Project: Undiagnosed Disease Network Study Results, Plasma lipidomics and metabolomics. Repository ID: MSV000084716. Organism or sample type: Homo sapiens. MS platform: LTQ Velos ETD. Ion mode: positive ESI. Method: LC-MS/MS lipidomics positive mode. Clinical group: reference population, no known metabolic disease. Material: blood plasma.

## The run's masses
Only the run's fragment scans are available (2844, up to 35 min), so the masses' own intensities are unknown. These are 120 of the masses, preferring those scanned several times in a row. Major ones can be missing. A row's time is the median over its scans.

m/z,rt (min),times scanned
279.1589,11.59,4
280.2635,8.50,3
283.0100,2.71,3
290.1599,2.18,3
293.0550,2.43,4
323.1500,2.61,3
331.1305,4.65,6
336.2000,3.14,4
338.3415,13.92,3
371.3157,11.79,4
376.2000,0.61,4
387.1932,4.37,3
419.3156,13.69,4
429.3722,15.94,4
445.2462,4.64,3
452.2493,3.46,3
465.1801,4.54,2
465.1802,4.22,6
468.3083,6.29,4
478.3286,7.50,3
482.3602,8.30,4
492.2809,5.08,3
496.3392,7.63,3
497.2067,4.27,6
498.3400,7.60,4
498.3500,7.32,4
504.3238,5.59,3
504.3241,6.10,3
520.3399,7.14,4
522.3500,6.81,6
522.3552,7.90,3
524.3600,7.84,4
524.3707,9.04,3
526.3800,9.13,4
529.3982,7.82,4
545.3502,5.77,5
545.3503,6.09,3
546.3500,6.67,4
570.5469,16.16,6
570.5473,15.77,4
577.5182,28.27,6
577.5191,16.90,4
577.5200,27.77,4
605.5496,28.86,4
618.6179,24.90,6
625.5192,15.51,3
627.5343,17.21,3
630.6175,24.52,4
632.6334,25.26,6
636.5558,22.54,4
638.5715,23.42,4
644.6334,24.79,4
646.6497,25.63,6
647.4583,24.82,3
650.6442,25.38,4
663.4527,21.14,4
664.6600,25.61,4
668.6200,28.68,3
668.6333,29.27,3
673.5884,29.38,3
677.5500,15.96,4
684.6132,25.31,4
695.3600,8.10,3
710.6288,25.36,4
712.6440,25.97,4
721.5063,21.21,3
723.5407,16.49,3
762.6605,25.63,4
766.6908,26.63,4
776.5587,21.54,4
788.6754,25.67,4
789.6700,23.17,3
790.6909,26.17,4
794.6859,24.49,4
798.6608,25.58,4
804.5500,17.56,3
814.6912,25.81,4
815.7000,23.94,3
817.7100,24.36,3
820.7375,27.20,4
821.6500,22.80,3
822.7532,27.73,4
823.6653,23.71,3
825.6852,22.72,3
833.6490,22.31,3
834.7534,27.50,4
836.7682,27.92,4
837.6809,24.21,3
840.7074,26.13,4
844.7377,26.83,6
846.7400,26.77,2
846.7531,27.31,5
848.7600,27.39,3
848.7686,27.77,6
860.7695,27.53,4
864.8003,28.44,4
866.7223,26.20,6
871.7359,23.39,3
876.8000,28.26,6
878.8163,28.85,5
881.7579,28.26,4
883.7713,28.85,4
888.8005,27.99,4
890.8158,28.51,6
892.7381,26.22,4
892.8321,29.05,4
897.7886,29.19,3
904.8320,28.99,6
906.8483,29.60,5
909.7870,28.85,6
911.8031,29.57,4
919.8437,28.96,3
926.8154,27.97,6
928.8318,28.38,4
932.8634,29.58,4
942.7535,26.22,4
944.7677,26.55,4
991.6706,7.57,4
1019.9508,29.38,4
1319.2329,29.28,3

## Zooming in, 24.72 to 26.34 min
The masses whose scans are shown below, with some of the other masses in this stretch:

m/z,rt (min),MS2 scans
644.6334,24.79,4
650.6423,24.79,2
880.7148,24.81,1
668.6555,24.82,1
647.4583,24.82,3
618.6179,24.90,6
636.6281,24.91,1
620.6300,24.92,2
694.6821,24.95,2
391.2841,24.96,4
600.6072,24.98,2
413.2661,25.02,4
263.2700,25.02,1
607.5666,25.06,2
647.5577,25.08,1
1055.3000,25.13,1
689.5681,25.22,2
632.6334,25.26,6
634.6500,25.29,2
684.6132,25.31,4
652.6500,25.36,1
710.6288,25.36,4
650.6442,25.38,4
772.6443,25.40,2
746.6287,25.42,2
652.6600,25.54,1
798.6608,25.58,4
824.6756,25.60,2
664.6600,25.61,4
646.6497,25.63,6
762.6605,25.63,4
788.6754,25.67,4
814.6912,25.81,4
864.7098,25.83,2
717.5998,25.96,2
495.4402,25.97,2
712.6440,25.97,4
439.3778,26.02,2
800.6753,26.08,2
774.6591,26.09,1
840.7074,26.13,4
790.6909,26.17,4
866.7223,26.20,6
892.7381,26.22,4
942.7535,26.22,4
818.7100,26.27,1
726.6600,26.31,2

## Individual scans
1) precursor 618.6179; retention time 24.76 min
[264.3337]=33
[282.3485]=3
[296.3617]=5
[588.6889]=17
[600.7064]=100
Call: Likely inorganic or metal-containing ion. Estimated probability 0.80.

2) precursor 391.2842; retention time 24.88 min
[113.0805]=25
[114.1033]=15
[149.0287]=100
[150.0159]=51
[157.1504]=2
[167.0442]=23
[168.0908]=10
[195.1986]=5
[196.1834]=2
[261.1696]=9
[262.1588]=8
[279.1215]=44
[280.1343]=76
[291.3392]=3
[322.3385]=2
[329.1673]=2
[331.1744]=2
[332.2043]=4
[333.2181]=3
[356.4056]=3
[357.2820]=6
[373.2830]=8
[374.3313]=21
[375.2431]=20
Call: Tentative composition C24H39O4+. Some main peaks are unassigned, so the spectrum may be mixed.

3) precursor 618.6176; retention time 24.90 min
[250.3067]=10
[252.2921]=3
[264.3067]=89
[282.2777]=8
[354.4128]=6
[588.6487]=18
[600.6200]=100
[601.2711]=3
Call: Ion formula C41H80NO2+; adduct and structure open. A better scan would help confirm this. Some main peaks are unassigned, so the spectrum may be mixed.

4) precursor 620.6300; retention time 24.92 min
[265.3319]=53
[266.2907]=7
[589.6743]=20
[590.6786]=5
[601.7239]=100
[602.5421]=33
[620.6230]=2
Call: Likely inorganic or metal-containing ion. Estimated probability 0.80.

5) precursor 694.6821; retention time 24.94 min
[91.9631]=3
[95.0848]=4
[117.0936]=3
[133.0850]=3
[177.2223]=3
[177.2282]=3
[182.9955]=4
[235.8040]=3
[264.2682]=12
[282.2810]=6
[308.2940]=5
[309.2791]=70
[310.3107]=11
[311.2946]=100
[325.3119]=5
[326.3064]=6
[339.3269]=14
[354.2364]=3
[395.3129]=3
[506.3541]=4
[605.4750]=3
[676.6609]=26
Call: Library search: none. Ranked ion formulas (unconfirmed): C43H88N3O3+, score 0.45.

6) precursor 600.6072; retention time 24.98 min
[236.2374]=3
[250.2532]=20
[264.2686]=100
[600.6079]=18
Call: Tentative composition C41H78NO+. This ion alone may not settle the call. Estimated probability 0.56.
Annotated peaks: 250.2532 = C17H32N+ | 264.2686 = C18H34N+ | 600.6079 = C41H78NO+ precursor

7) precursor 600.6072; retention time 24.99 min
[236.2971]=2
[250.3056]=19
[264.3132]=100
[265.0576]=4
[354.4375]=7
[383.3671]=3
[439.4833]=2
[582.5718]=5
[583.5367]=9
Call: Tentative composition C41H78NO+. A better scan would help confirm this. Some main peaks are unassigned, so the spectrum may be mixed.

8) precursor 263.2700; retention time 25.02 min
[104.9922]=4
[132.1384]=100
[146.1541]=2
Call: Tentative composition C14H35N2O2+. Estimated probability 0.74.
Annotated peaks: 132.1384 = C7H18NO+ (loss of C7H17NO)

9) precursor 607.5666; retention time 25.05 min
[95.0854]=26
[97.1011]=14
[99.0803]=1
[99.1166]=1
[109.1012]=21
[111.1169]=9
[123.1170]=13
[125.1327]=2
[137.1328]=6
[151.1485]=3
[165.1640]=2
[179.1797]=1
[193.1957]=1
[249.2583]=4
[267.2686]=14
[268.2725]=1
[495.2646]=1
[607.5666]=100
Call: Ion formula C39H75O4+; adduct and structure open. Estimated probability 1.00. Likely class: Glycerolipids.
Annotated peaks: 95.0854 = C7H11+ | 97.1011 = C7H13+ | 109.1012 = C8H13+ | 111.1169 = C8H15+ | 123.1170 = C9H15+ | 125.1327 = C9H17+ | 137.1328 = C10H17+ | 151.1485 = C11H19+ | 165.1640 = C12H21+ | 249.2583 = C18H33+ | 267.2686 = C18H35O+ | 607.5666 = C39H75O4+ precursor

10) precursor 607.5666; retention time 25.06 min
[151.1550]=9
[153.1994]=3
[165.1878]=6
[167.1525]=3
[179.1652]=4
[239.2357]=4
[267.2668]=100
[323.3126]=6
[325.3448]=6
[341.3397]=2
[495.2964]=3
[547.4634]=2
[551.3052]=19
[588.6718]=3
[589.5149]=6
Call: Tentative composition C39H75O4+.

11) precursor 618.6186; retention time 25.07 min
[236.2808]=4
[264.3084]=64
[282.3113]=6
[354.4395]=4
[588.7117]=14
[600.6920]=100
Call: Likely inorganic or metal-containing ion. Estimated probability 0.80.

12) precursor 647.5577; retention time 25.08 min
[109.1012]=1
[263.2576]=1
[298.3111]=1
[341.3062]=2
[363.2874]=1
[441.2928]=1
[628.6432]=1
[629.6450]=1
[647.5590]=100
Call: Ion formula C39H76NaO5+; adduct and structure open. This ion alone may not settle the call.

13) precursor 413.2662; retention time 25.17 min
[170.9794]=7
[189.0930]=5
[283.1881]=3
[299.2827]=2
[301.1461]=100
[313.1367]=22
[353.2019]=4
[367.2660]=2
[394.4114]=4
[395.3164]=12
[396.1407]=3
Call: Tentative composition C24H38NaO4+. Some main peaks are unassigned, so the spectrum may be mixed.

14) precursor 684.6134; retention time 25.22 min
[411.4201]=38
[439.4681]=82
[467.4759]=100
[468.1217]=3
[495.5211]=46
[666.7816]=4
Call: Ion formula C41H82NO6+; adduct and structure open. A better scan would help confirm this.

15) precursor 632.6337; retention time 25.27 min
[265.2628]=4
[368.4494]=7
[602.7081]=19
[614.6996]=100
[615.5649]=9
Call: Tentative composition C42H82NO2+. A better scan would help confirm this. Some main peaks are unassigned, so the spectrum may be mixed.

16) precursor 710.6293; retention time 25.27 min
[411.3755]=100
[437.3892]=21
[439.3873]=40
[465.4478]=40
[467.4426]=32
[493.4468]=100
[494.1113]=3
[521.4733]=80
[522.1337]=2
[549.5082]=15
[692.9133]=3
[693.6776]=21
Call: Ion formula C43H84NO6+; adduct and structure open. A better scan would help confirm this.

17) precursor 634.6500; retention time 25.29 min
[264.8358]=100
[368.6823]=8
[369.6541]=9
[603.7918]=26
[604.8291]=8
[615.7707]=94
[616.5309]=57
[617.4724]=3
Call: Likely inorganic or metal-containing ion. Estimated probability 0.65.

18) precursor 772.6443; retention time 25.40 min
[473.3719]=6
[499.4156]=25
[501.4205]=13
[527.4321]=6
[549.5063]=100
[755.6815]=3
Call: Tentative composition C48H86NO6+. A better scan would help confirm this.

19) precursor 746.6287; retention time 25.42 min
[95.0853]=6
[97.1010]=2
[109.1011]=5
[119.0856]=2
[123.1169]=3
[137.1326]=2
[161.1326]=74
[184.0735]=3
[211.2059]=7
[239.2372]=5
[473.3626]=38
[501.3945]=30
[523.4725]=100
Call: Likely formula C46H80O6 ([M+NH4]+, ion C46H84NO6+). Estimated probability 0.95. Likely class: Glycerolipids.
Annotated peaks: 95.0853 = C7H11+ | 109.1011 = C8H13+ | 161.1326 = C12H17+ | 211.2059 = C14H27O+ | 239.2372 = C16H31O+ | 473.3626 = C30H49O4+ | 501.3945 = C32H53O4+ | 523.4725 = C33H63O4+
Candidates for C46H80O6 [M+NH4]+, with the chance of each: CCCCCCCCCCCCCCCC(=O)OCC(COC(=O)CCCCCCCCCCCCC)OC(=O)C(C)c1ccc(CC(C)C)cc1 (in silico) 0.15 | CCCCCCCCCCCCCCCC(=O)OCC(COC(=O)C(C)c1ccc(CC(C)C)cc1)OC(=O)CCCCCCCCCCCCC (in silico) 0.04 | other 0.81

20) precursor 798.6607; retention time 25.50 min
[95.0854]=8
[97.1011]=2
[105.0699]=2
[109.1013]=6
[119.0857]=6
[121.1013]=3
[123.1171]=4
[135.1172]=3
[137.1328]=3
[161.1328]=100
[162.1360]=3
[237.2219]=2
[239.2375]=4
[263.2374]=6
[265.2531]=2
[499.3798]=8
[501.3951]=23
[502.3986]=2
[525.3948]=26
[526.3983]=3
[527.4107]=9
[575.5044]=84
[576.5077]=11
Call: Tentative composition C50H88NO6+.
Annotated peaks: 95.0854 = C7H11+ | 109.1013 = C8H13+ | 119.0857 = C9H11+ | 123.1171 = C9H15+ | 161.1328 = C12H17+ | 239.2375 = C16H31O+ | 263.2374 = C18H31O+ | 499.3798 = C32H51O4+ | 501.3951 = C32H53O4+ | 525.3948 = C34H53O4+ | 527.4107 = C34H55O4+ | 575.5044 = C37H67O4+

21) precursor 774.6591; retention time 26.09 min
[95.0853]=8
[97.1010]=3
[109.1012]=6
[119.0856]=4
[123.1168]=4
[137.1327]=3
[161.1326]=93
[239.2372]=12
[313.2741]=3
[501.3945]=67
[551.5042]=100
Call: Likely formula C48H84O6 ([M+NH4]+, ion C48H88NO6+). Estimated probability 1.00. Likely class: Glycerolipids.
Annotated peaks: 95.0853 = C7H11+ | 109.1012 = C8H13+ | 119.0856 = C9H11+ | 123.1168 = C9H15+ | 161.1326 = C12H17+ | 239.2372 = C16H31O+ | 501.3945 = C32H53O4+ | 551.5042 = C35H67O4+

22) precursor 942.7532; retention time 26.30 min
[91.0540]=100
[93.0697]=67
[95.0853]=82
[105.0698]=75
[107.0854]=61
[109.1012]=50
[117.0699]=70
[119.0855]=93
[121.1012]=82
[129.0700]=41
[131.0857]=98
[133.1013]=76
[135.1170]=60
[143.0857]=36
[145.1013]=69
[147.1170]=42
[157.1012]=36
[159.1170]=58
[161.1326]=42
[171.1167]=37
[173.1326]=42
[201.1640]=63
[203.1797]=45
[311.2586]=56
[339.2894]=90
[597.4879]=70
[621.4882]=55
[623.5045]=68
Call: Likely formula C61H96O6 ([M+NH4]+, ion C61H100NO6+). Estimated probability 0.98. Likely class: Glycerolipids.
Annotated peaks: 91.0540 = C7H7+ | 93.0697 = C7H9+ | 95.0853 = C7H11+ | 105.0698 = C8H9+ | 107.0854 = C8H11+ | 109.1012 = C8H13+ | 117.0699 = C9H9+ | 119.0855 = C9H11+ | 121.1012 = C9H13+ | 129.0700 = C10H9+ | 131.0857 = C10H11+ | 133.1013 = C10H13+ | 135.1170 = C10H15+ | 143.0857 = C11H11+ | 145.1013 = C11H13+ | 147.1170 = C11H15+ | 157.1012 = C12H13+ | 159.1170 = C12H15+ | 161.1326 = C12H17+ | 171.1167 = C13H15+ | 173.1326 = C13H17+ | 201.1640 = C15H21+ | 203.1797 = C15H23+ | 311.2586 = C19H35O3+ | 339.2894 = C21H39O3+ | 597.4879 = C39H65O4+ | 621.4882 = C41H65O4+ | 623.5045 = C41H67O4+

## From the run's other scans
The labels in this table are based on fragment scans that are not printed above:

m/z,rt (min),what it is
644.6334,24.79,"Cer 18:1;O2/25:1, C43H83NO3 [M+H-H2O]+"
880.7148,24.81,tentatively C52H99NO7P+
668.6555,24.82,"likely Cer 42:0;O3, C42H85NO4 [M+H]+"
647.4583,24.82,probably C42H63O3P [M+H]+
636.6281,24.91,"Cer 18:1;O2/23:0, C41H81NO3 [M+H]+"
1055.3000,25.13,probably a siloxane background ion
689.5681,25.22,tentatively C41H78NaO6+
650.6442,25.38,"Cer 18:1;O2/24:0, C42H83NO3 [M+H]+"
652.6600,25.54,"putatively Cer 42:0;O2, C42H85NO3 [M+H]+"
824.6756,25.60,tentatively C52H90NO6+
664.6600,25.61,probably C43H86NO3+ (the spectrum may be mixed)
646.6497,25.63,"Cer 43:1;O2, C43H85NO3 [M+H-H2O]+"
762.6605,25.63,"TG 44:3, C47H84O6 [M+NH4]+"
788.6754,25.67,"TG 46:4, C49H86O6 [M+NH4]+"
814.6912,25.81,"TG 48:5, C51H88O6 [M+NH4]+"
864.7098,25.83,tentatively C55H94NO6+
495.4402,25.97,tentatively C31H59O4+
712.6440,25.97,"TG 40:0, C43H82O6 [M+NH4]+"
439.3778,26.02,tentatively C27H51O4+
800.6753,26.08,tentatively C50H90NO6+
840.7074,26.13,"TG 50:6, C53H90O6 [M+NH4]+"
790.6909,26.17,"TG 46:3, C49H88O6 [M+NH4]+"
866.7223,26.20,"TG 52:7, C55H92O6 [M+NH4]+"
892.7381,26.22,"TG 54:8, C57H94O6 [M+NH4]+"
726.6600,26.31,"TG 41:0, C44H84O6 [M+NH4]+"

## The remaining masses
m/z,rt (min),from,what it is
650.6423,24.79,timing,probably [M+H-H2O]+ of the molecule that gives 668.6555 (likely Cer 42:0;O3)
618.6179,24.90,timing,probably [M+H-H2O]+ of the molecule that gives 636.6281 (Cer 18:1;O2/23:0)
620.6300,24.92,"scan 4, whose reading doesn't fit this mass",unassigned
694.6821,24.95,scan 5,unassigned
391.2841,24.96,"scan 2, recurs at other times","tentatively C24H39O4+ (the spectrum may be mixed) (perhaps background, or a peak's tail)"
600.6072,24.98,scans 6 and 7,tentatively C41H78NO+
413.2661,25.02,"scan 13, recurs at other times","tentatively C24H38NaO4+ (the spectrum may be mixed) (perhaps background, or a peak's tail)"
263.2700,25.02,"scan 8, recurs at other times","tentatively C14H35N2O2+ (perhaps background, or a peak's tail)"
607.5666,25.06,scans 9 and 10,C39H75O4+
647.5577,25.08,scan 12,probably C39H76NaO5+
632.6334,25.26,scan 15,tentatively C42H82NO2+ (the spectrum may be mixed)
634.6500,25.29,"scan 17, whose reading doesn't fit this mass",unassigned
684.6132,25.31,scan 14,probably C41H82NO6+
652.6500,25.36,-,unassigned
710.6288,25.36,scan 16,probably C43H84NO6+
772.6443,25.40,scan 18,tentatively C48H86NO6+
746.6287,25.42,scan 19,probably C46H80O6 [M+NH4]+
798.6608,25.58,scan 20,tentatively C50H88NO6+
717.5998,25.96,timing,probably [M+Na]+ of the molecule that gives 712.6440 (TG 40:0)
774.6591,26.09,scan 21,probably C48H84O6 [M+NH4]+
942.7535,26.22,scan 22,probably C61H96O6 [M+NH4]+
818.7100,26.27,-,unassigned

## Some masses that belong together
- At 24.82 min, 2 masses probably come from one molecule, likely Cer 42:0;O3 (C42H85NO4): 668.6555 [M+H]+ and 650.6423 [M+H-H2O]+.
- At 24.91 min, 2 masses probably come from one molecule, Cer 18:1;O2/23:0 (C41H81NO3): 636.6281 [M+H]+ and 618.6179 [M+H-H2O]+.
- At 25.97 min, 2 masses probably come from one molecule, TG 40:0 (C43H82O6): 712.6440 [M+NH4]+ and 717.5998 [M+Na]+.